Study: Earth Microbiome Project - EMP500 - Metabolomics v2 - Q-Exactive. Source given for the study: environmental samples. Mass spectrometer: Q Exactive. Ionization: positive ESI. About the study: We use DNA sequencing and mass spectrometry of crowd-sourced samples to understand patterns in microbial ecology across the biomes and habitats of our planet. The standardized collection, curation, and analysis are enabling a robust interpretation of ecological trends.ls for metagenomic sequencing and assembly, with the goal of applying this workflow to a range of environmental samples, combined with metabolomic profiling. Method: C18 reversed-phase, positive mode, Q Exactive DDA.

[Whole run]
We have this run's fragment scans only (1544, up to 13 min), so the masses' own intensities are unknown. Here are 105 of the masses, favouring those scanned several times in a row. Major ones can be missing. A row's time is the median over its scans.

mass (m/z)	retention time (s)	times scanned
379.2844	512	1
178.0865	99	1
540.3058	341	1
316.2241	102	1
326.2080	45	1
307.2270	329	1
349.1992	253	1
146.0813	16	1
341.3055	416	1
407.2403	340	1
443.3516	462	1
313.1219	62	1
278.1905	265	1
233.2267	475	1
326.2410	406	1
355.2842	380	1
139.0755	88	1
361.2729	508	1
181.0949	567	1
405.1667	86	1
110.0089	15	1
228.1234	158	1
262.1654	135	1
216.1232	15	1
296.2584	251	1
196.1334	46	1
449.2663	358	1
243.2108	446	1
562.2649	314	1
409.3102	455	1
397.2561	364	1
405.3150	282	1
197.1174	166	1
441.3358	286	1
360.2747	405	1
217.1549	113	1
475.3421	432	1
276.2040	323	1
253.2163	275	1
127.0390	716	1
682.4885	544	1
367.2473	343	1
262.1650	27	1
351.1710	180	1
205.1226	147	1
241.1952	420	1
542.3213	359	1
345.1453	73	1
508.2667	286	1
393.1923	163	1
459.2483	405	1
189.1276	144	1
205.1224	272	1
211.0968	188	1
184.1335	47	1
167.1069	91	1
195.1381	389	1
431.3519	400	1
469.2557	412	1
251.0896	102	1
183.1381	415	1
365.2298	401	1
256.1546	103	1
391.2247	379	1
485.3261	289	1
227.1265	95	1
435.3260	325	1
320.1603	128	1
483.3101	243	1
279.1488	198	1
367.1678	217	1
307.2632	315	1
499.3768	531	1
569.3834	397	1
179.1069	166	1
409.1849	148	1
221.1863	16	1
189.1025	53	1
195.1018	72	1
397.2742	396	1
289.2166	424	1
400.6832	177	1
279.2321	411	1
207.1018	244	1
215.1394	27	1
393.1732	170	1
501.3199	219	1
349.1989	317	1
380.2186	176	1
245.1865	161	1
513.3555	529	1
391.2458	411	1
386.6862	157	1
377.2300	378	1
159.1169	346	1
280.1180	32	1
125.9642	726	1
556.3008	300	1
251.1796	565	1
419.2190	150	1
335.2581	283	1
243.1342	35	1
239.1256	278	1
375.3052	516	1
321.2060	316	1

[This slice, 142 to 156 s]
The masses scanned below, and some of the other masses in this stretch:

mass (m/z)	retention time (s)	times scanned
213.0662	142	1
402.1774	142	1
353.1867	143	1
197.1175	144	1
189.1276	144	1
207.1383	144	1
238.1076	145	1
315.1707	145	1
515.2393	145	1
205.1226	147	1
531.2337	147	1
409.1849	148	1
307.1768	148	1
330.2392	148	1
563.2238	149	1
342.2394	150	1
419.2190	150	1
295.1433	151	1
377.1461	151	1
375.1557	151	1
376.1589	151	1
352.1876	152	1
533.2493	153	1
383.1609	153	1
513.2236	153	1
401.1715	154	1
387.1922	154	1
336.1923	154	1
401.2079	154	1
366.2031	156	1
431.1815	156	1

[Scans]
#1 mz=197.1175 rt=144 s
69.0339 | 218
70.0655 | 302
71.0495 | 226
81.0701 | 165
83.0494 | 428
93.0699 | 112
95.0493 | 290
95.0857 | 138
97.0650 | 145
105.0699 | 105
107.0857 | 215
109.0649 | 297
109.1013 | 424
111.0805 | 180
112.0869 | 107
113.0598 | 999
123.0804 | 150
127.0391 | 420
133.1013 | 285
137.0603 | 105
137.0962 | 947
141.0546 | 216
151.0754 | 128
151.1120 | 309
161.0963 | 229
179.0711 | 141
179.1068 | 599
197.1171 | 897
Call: Losses from the precursor: H2O to 179.1068, 2 H2O to 161.0963, CH2O2 to 151.1120, C2H4O2 to 137.0962. By mass alone: 151.1120 C10H15O+, 141.0546 C7H9O3+, 137.0962 C9H13O+, 137.0603 C8H9O2+, 127.0391 C6H7O3+, 123.0804 C8H11O+, 113.0598 C6H9O2+, 111.0805 C7H11O+, 109.1013 C8H13+, 109.0649 C7H9O+, 107.0857 C8H11+, 105.0699 C8H9+, 97.0650 C6H9O+, 95.0857 C7H11+, 95.0493 C6H7O+, 93.0699 C7H9+, 83.0494 C5H7O+, 81.0701 C6H9+, 71.0495 C4H7O+, 69.0339 C4H5O+. No formula scored well. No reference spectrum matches.

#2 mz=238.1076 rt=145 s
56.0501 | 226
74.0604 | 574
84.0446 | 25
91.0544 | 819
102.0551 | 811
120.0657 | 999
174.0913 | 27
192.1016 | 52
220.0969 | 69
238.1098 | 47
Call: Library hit: CC(O)C(NC(=O)Cc1ccccc1)C(=O)O; C12H15NO4; [M+H]+.
Peak formulas, by exact mass: 56.0501 = C3H6N+ loss of C9H10O4; 74.0604 = C3H8NO+ loss of C9H8O3; 84.0446 = C4H6NO+ loss of C8H10O3; 91.0544 = C7H7+ benzyl/tropylium; 102.0551 = C4H8NO2+ loss of C8H8O2; 120.0657 = C4H10NO3+ from *NC(C(=O)O)C(C)O; 174.0913 = C11H12NO+ loss of CH2O2 + H2O; 192.1016 = C11H14NO2+ loss of CH2O2; 220.0969 = C12H14NO3+ loss of H2O; 238.1098 = precursor

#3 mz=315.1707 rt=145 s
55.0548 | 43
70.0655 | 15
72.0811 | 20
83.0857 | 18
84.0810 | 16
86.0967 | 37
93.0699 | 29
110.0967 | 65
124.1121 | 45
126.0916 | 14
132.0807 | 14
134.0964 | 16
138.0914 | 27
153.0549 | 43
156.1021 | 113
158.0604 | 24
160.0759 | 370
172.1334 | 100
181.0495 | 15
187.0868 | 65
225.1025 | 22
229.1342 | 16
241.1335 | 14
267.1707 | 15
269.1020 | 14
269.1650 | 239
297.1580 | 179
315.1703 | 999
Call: Likely formula C18H22N2O3 ([M+H]+, ion C18H23N2O3+).
Peak formulas, by exact mass: 55.0548 = C4H7+; 72.0811 = C4H10N+; 83.0857 = C6H11+; 84.0810 = C5H10N+; 86.0967 = C5H12N+; 93.0699 = C7H9+; 110.0967 = C7H12N+; 124.1121 = C8H14N+ loss of C10H9NO3; 134.0964 = C9H12N+ loss of C9H11NO3; 138.0914 = C8H12NO+ loss of C10H11NO2; 153.0549 = C8H9O3+ loss of C10H14N2; 156.1021 = C8H14NO2+ loss of C10H9NO; 158.0604 = C10H8NO+ loss of C8H15NO2; 160.0759 = C10H10NO+ loss of C8H13NO2; 172.1334 = C9H18NO2+ loss of C9H5NO; 187.0868 = C11H11N2O+ loss of C7H12O2; 225.1025 = C14H13N2O+ loss of C4H10O2; 229.1342 = C14H17N2O+ loss of C4H6O2; 269.1650 = C17H21N2O+ loss of CH2O2; 315.1703 = precursor

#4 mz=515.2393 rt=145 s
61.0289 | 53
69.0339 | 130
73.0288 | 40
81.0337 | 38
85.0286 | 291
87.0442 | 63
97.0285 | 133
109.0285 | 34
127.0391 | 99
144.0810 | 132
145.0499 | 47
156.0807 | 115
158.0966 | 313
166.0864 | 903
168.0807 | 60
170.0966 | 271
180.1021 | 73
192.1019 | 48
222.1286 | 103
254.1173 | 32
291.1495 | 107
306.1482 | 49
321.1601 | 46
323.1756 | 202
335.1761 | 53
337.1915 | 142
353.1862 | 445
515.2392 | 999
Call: Tentatively CC=C1CN2C3CC1C(COC1OC(CO)C(O)C(O)C1O)(C(=O)OC)C2Cc1c3[nH]c2ccccc12 or a related isomer (C27H34N2O8, [M+H]+).
Peak formulas, by exact mass: 61.0289 = C2H5O2+; 69.0339 = C4H5O+; 73.0288 = C3H5O2+; 81.0337 = C5H5O+; 85.0286 = C4H5O2+; 87.0442 = C4H7O2+; 97.0285 = C5H5O2+; 127.0391 = C6H7O3+; 144.0810 = C10H10N+; 145.0499 = C6H9O4+; 156.0807 = C11H10N+; 158.0966 = C11H12N+; 166.0864 = C9H12NO2+; 168.0807 = C12H10N+; 170.0966 = C12H12N+; 180.1021 = C10H14NO2+; 192.1019 = C11H14NO2+; 222.1286 = C16H16N+; 291.1495 = C19H19N2O+; 306.1482 = C20H20NO2+; 321.1601 = C20H21N2O2+ loss of C7H14O6; 323.1756 = C20H23N2O2+ loss of C7H12O6; 335.1761 = C21H23N2O2+ loss of C6H12O6; 337.1915 = C21H25N2O2+ loss of C6H10O6; 353.1862 = C21H25N2O3+ loss of C6H10O5; 515.2392 = precursor

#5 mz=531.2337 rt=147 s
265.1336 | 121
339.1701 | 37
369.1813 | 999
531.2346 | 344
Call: Composition C27H35N2O9+; not identified further.
Peak formulas, by exact mass: 265.1336 = C17H17N2O+; 369.1813 = C21H25N2O4+ loss of C6H10O5; 531.2346 = precursor

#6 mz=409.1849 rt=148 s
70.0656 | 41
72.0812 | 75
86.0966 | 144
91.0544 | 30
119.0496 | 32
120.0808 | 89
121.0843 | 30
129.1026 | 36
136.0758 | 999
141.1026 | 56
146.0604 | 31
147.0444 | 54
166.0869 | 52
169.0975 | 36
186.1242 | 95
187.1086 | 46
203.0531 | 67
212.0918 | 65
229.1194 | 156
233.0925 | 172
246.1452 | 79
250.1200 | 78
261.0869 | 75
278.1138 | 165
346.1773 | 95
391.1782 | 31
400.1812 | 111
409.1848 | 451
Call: By mass alone: 166.0869 C9H12NO2+, 141.1026 C7H13N2O+, 136.0758 C8H10NO+, 120.0808 C8H10N+, 86.0966 C5H12N+, 72.0812 C4H10N+. No formula scored well. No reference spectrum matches.

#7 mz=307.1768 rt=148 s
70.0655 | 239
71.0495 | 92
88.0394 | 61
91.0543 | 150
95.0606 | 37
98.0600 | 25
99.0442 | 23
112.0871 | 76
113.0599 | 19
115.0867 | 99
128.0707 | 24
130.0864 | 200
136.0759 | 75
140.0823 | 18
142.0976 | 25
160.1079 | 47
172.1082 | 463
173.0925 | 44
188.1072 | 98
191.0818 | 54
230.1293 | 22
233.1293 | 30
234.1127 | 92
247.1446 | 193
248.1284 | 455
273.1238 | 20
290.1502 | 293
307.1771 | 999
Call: [M+H]+ of C15H22N4O3; best candidate, uncertain: COC(=O)C(CCCN=C(N)N)NC(=O)Cc1ccccc1. Class: Carboxylic acids and derivatives.
Structure candidates for C15H22N4O3 [M+H]+, most likely first: COC(=O)C(CCCN=C(N)N)NC(=O)Cc1ccccc1: 0.59; none of these: 0.41
Peak formulas, by exact mass: 70.0655 = C4H8N+; 71.0495 = C4H7O+; 88.0394 = C3H6NO2+; 91.0543 = C7H7+; 95.0606 = C5H7N2+; 98.0600 = C5H8NO+; 99.0442 = C5H7O2+; 112.0871 = C5H10N3+ loss of C10H13NO3; 113.0599 = C6H9O2+ loss of C9H14N4O; 115.0867 = C5H11N2O+ loss of C10H12N2O2; 128.0707 = C6H10NO2+ loss of C9H13N3O; 130.0864 = C6H12NO2+ loss of C9H11N3O; 136.0759 = C8H10NO+ loss of C7H13N3O2; 142.0976 = C6H12N3O+ loss of C9H11NO2; 160.1079 = C6H14N3O2+ loss of C9H9NO; 172.1082 = C7H14N3O2+ loss of C8H9NO; 173.0925 = C7H13N2O3+ loss of C8H10N2; 188.1072 = C12H14NO+ loss of C3H9N3O2; 191.0818 = C10H11N2O2+ loss of C5H12N2O; 230.1293 = C13H16N3O+ loss of C2H7NO2; 233.1293 = C13H17N2O2+ loss of C2H6N2O; 234.1127 = C13H16NO3+ loss of C2H7N3; 247.1446 = C14H19N2O2+ loss of CH4N2O; 248.1284 = C14H18NO3+ loss of CH5N3; 290.1502 = C15H20N3O3+ loss of NH3; 307.1771 = precursor

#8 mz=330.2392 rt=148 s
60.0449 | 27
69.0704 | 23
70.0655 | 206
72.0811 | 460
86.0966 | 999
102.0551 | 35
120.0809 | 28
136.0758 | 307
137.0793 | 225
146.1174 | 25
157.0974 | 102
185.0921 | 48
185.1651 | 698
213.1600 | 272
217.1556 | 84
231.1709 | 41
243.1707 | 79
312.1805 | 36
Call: Likely formula C16H31N3O4 ([M+H]+, ion C16H32N3O4+).
Structure candidates for C16H31N3O4 [M+H]+, most likely first: Leu-Val-Val, CC(C)CC(N)C(=O)NC(C(=O)NC(C(=O)O)C(C)C)C(C)C: 0.11; Ile-Val-Val, CCC(C)C(N)C(=O)NC(C(=O)NC(C(=O)O)C(C)C)C(C)C: 0.05; Val-Ile-Val, CCC(C)C(NC(=O)C(N)C(C)C)C(=O)NC(C(=O)O)C(C)C: 0.05; Val-Leu-Val, CC(C)CC(NC(=O)C(N)C(C)C)C(=O)NC(C(=O)O)C(C)C: 0.03; none of these: 0.76
Peak formulas, by exact mass: 70.0655 = C4H8N+; 72.0811 = C4H10N+; 86.0966 = C5H12N+; 136.0758 = C8H10NO+; 157.0974 = C7H13N2O2+ loss of C9H19NO2; 185.0921 = C8H13N2O3+ loss of C8H19NO; 185.1651 = C10H21N2O+ loss of C6H11NO3; 213.1600 = C11H21N2O2+ loss of C5H11NO2; 217.1556 = C10H21N2O3+ loss of C6H11NO; 231.1709 = C11H23N2O3+ loss of C5H9NO; 243.1707 = C12H23N2O3+ loss of C4H9NO

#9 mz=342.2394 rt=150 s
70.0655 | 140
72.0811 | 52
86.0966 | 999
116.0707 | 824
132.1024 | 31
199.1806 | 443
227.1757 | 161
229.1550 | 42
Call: Tentatively Ile-Ile-Pro, CCC(C)C(N)C(=O)NC(C(=O)N1CCCC1C(=O)O)C(C)CC or a related isomer (C17H31N3O4, [M+H]+).
Structure candidates for C17H31N3O4 [M+H]+, most likely first: Ile-Ile-Pro, CCC(C)C(N)C(=O)NC(C(=O)N1CCCC1C(=O)O)C(C)CC: 0.25; Ile-Leu-Pro, CCC(C)C(N)C(=O)NC(CC(C)C)C(=O)N1CCCC1C(=O)O: 0.08; Leu-Ile-Pro, CCC(C)C(NC(=O)C(N)CC(C)C)C(=O)N1CCCC1C(=O)O: 0.05; Leu-Leu-Pro, CC(C)CC(N)C(=O)NC(CC(C)C)C(=O)N1CCCC1C(=O)O: 0.05; none of these: 0.57
Peak formulas, by exact mass: 70.0655 = C4H8N+; 72.0811 = C4H10N+; 86.0966 = C5H12N+; 116.0707 = C5H10NO2+; 199.1806 = C11H23N2O+ loss of C6H9NO3; 227.1757 = C12H23N2O2+ loss of C5H9NO2; 229.1550 = C11H21N2O3+ loss of C6H11NO

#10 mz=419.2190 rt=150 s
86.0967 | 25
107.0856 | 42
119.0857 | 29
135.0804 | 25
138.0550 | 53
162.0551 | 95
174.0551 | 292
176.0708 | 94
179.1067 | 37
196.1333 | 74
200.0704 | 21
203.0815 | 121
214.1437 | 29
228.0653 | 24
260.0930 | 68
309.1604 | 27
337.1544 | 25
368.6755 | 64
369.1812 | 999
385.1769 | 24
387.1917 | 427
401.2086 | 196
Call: Losses from the precursor: H2O to 401.2086, CH4O to 387.1917. By mass alone: 138.0550 C7H8NO2+. Candidate ion formulas, none certain: C22H31N2O6+ 0.30. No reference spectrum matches.

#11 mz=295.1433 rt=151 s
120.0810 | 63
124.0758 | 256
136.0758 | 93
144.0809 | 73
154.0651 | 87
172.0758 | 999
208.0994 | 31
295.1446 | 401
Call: By mass alone: 144.0809 C10H10N+, 136.0758 C8H10NO+, 124.0758 C7H10NO+, 120.0810 C8H10N+. Candidate ion formulas, none certain: C18H19N2O2+ 0.47. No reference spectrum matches.

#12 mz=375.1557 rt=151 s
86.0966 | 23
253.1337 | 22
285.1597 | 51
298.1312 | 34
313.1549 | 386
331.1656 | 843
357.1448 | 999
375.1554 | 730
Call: Likely formula C19H22N2O6 ([M+H]+, ion C19H23N2O6+).
Peak formulas, by exact mass: 285.1597 = C17H21N2O2+ loss of C2H2O4; 313.1549 = C18H21N2O3+ loss of CH2O3; 331.1656 = C18H23N2O4+ loss of CO2; 357.1448 = C19H21N2O5+ loss of H2O; 375.1554 = precursor

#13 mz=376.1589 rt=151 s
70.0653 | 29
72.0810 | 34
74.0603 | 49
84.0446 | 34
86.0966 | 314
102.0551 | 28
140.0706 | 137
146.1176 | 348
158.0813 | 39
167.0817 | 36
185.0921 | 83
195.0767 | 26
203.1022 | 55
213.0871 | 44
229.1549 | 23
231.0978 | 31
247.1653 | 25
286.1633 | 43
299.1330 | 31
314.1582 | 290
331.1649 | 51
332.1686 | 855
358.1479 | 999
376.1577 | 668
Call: Composition C19H23N2O6+; not identified further. What was isolated is the M+1 isotope of that ion.

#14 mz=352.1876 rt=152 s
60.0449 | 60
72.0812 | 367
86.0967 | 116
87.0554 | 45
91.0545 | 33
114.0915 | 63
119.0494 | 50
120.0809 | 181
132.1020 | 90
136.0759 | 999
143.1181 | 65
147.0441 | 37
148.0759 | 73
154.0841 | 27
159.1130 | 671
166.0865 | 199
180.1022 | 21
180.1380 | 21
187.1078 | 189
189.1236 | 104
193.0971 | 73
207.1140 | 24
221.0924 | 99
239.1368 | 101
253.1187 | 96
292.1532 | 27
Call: Tentatively Val-Ser-Phe, CC(C)C(N)C(=O)NC(CO)C(=O)NC(Cc1ccccc1)C(=O)O or a related isomer (C17H25N3O5, [M+H]+). Class: Polypeptides.
Peak formulas, by exact mass: 60.0449 = C2H6NO+; 72.0812 = C4H10N+; 86.0967 = C5H12N+; 87.0554 = C3H7N2O+; 114.0915 = C6H12NO+; 119.0494 = C8H7O+; 120.0809 = C8H10N+; 132.1020 = C6H14NO2+; 136.0759 = C8H10NO+; 143.1181 = C7H15N2O+; 148.0759 = C9H10NO+; 159.1130 = C7H15N2O2+ loss of C10H11NO3; 166.0865 = C9H12NO2+ loss of C8H14N2O3; 187.1078 = C8H15N2O3+ loss of C9H11NO2; 189.1236 = C8H17N2O3+ loss of C9H9NO2; 193.0971 = C10H13N2O2+ loss of C7H13NO3; 221.0924 = C11H13N2O3+ loss of C6H13NO2; 253.1187 = C12H17N2O4+ loss of C5H9NO

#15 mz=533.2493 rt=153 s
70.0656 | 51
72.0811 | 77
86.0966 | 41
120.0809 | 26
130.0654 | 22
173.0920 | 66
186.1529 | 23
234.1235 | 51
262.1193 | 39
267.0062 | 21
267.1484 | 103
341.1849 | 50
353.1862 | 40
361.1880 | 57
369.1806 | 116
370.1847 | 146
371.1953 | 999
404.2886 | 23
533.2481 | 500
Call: Best ion formula, uncertain: C27H37N2O9+.
Peak formulas, by exact mass: 70.0656 = C4H8N+; 72.0811 = C4H10N+; 86.0966 = C5H12N+; 173.0920 = C7H13N2O3+; 267.1484 = C17H19N2O+; 353.1862 = C21H25N2O3+ loss of C6H12O6; 369.1806 = C21H25N2O4+ loss of C6H12O5; 371.1953 = C18H29NO7+•; 533.2481 = precursor

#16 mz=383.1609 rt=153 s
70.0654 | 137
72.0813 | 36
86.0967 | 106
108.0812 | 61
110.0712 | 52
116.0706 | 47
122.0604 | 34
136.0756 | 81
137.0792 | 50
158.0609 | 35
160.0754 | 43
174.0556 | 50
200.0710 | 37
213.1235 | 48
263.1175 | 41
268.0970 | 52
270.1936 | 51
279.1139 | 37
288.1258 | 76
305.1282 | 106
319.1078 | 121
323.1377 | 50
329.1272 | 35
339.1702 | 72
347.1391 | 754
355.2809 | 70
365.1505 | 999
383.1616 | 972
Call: Likely formula C21H22N2O5 ([M+H]+, ion C21H23N2O5+).
Peak formulas, by exact mass: 70.0654 = C4H8N+; 86.0967 = C5H12N+; 108.0812 = C7H10N+; 116.0706 = C5H10NO2+; 136.0756 = C8H10NO+; 160.0754 = C10H10NO+; 174.0556 = C10H8NO2+; 213.1235 = C10H17N2O3+ loss of C11H6O2; 263.1175 = C17H15N2O+ loss of C4H8O4; 268.0970 = C16H14NO3+ loss of C5H9NO2; 305.1282 = C19H17N2O2+ loss of C2H6O3; 319.1078 = C19H15N2O3+; 339.1702 = C20H23N2O3+ loss of CO2; 347.1391 = C21H19N2O3+ loss of 2 H2O; 365.1505 = C21H21N2O4+ loss of H2O; 383.1616 = precursor

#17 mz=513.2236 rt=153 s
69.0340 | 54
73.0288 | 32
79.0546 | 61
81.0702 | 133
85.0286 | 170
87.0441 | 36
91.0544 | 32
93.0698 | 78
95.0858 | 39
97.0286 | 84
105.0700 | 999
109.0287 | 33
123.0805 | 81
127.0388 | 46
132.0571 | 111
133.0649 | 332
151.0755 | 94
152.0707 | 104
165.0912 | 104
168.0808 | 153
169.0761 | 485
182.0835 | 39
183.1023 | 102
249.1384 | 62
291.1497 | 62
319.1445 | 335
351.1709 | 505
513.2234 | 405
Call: Best ion formula, uncertain: C27H33N2O8+.
Peak formulas, by exact mass: 69.0340 = C4H5O+; 79.0546 = C6H7+; 81.0702 = C6H9+; 85.0286 = C4H5O2+; 93.0698 = C7H9+; 97.0286 = C5H5O2+; 105.0700 = C8H9+; 123.0805 = C8H11O+; 127.0388 = C6H7O3+; 132.0571 = C9H8O+•; 133.0649 = C9H9O+; 151.0755 = C9H11O2+; 152.0707 = C8H10NO2+; 165.0912 = C10H13O2+; 168.0808 = C12H10N+; 169.0761 = C11H9N2+; 183.1023 = C10H15O3+; 249.1384 = C17H17N2+; 291.1497 = C19H19N2O+; 319.1445 = C20H19N2O2+ loss of C7H14O6; 351.1709 = C21H23N2O3+ loss of C6H10O5; 513.2234 = precursor

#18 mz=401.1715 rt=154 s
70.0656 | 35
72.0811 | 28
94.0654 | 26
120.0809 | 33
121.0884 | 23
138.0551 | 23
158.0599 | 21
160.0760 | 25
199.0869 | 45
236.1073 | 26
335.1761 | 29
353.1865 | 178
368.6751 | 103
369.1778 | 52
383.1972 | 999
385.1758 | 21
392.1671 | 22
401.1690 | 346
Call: Best ion formula, uncertain: C21H25N2O6+. A better scan would help confirm this.

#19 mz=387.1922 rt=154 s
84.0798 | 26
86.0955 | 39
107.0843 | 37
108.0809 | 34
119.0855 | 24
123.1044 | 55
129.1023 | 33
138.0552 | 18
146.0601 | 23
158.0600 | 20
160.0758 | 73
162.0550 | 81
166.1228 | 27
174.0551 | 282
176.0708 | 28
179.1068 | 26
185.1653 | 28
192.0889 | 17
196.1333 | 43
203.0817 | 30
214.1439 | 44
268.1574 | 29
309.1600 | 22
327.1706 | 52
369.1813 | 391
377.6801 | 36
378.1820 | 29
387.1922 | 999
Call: Likely formula C21H26N2O5 ([M+H]+, ion C21H27N2O5+).
Peak formulas, by exact mass: 84.0798 = C5H10N+; 86.0955 = C5H12N+; 108.0809 = C7H10N+; 119.0855 = C9H11+; 129.1023 = C6H13N2O+; 138.0552 = C7H8NO2+; 146.0601 = C9H8NO+; 158.0600 = C10H8NO+; 160.0758 = C10H10NO+; 162.0550 = C9H8NO2+; 166.1228 = C10H16NO+; 174.0551 = C10H8NO2+; 176.0708 = C10H10NO2+; 179.1068 = C11H15O2+; 185.1653 = C10H21N2O+; 196.1333 = C11H18NO2+ loss of C10H9NO3; 203.0817 = C11H11N2O2+ loss of C10H16O3; 214.1439 = C11H20NO3+ loss of C10H7NO2; 309.1600 = C19H21N2O2+ loss of C2H6O3; 327.1706 = C19H23N2O3+ loss of C2H4O2; 369.1813 = C21H25N2O4+ loss of H2O; 387.1922 = precursor

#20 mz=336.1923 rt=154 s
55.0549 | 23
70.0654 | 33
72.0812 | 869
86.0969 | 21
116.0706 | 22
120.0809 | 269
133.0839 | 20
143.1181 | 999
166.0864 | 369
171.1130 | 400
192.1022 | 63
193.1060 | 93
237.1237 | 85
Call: Tentatively Ala-Val-Phe, CC(N)C(=O)NC(C(=O)NC(Cc1ccccc1)C(=O)O)C(C)C or a related isomer (C17H25N3O4, [M+H]+). Class: Polypeptides.
Structure candidates for C17H25N3O4 [M+H]+, most likely first: Ala-Val-Phe, CC(N)C(=O)NC(C(=O)NC(Cc1ccccc1)C(=O)O)C(C)C: 0.25; Val-Ala-Phe, CC(NC(=O)C(N)C(C)C)C(=O)NC(Cc1ccccc1)C(=O)O: 0.07; none of these: 0.68
Peak formulas, by exact mass: 72.0812 = C4H10N+; 120.0809 = C8H10N+; 143.1181 = C7H15N2O+ loss of C10H11NO3; 166.0864 = C9H12NO2+ loss of C8H14N2O2; 171.1130 = C8H15N2O2+ loss of C9H11NO2; 192.1022 = C11H14NO2+ loss of C6H12N2O2; 237.1237 = C12H17N2O3+ loss of C5H9NO

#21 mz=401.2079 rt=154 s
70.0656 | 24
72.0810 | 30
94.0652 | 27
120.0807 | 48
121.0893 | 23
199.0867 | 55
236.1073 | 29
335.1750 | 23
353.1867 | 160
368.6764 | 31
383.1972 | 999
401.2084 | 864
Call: Best ion formula, uncertain: C22H29N2O5+.
Peak formulas, by exact mass: 120.0807 = C8H10N+; 199.0867 = C12H11N2O+; 353.1867 = C21H25N2O3+ loss of CH4O2; 383.1972 = C22H27N2O4+ loss of H2O; 401.2084 = precursor

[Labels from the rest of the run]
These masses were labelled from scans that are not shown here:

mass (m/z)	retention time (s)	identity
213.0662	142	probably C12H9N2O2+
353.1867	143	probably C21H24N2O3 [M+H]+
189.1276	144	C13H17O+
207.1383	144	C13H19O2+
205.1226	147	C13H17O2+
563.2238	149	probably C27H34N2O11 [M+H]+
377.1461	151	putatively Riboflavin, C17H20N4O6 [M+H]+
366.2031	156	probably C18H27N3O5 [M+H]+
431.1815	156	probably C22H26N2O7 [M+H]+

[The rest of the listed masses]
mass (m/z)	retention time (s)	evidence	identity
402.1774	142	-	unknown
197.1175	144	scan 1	unknown
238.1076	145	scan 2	putatively CC(O)C(NC(=O)Cc1ccccc1)C(=O)O, C12H15NO4 [M+H]+
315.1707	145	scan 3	probably C18H22N2O3 [M+H]+
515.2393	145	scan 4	tentatively CC=C1CN2C3CC1C(COC1OC(CO)C(O)C(O)C1O)(C(=O)OC)C2Cc1c3[nH]c2ccccc12 or an isomer, C27H34N2O8 [M+H]+
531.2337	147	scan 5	C27H35N2O9+
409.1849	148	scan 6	unknown
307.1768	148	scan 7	tentatively COC(=O)C(CCCN=C(N)N)NC(=O)Cc1ccccc1, C15H22N4O3 [M+H]+
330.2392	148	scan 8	probably C16H31N3O4 [M+H]+
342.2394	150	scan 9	tentatively Ile-Ile-Pro or an isomer, C17H31N3O4 [M+H]+
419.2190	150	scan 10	unknown
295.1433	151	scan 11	unknown
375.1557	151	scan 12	probably C19H22N2O6 [M+H]+
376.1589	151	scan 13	perhaps an isotope peak of C19H23N2O6+
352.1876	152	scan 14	tentatively Val-Ser-Phe or an isomer, C17H25N3O5 [M+H]+
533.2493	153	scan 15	tentatively C27H37N2O9+
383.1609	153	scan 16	probably C21H22N2O5 [M+H]+
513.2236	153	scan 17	tentatively C27H33N2O8+
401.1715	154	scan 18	tentatively C21H25N2O6+
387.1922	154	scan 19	probably C21H26N2O5 [M+H]+
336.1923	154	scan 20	tentatively Ala-Val-Phe or an isomer, C17H25N3O4 [M+H]+
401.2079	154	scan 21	tentatively C22H29N2O5+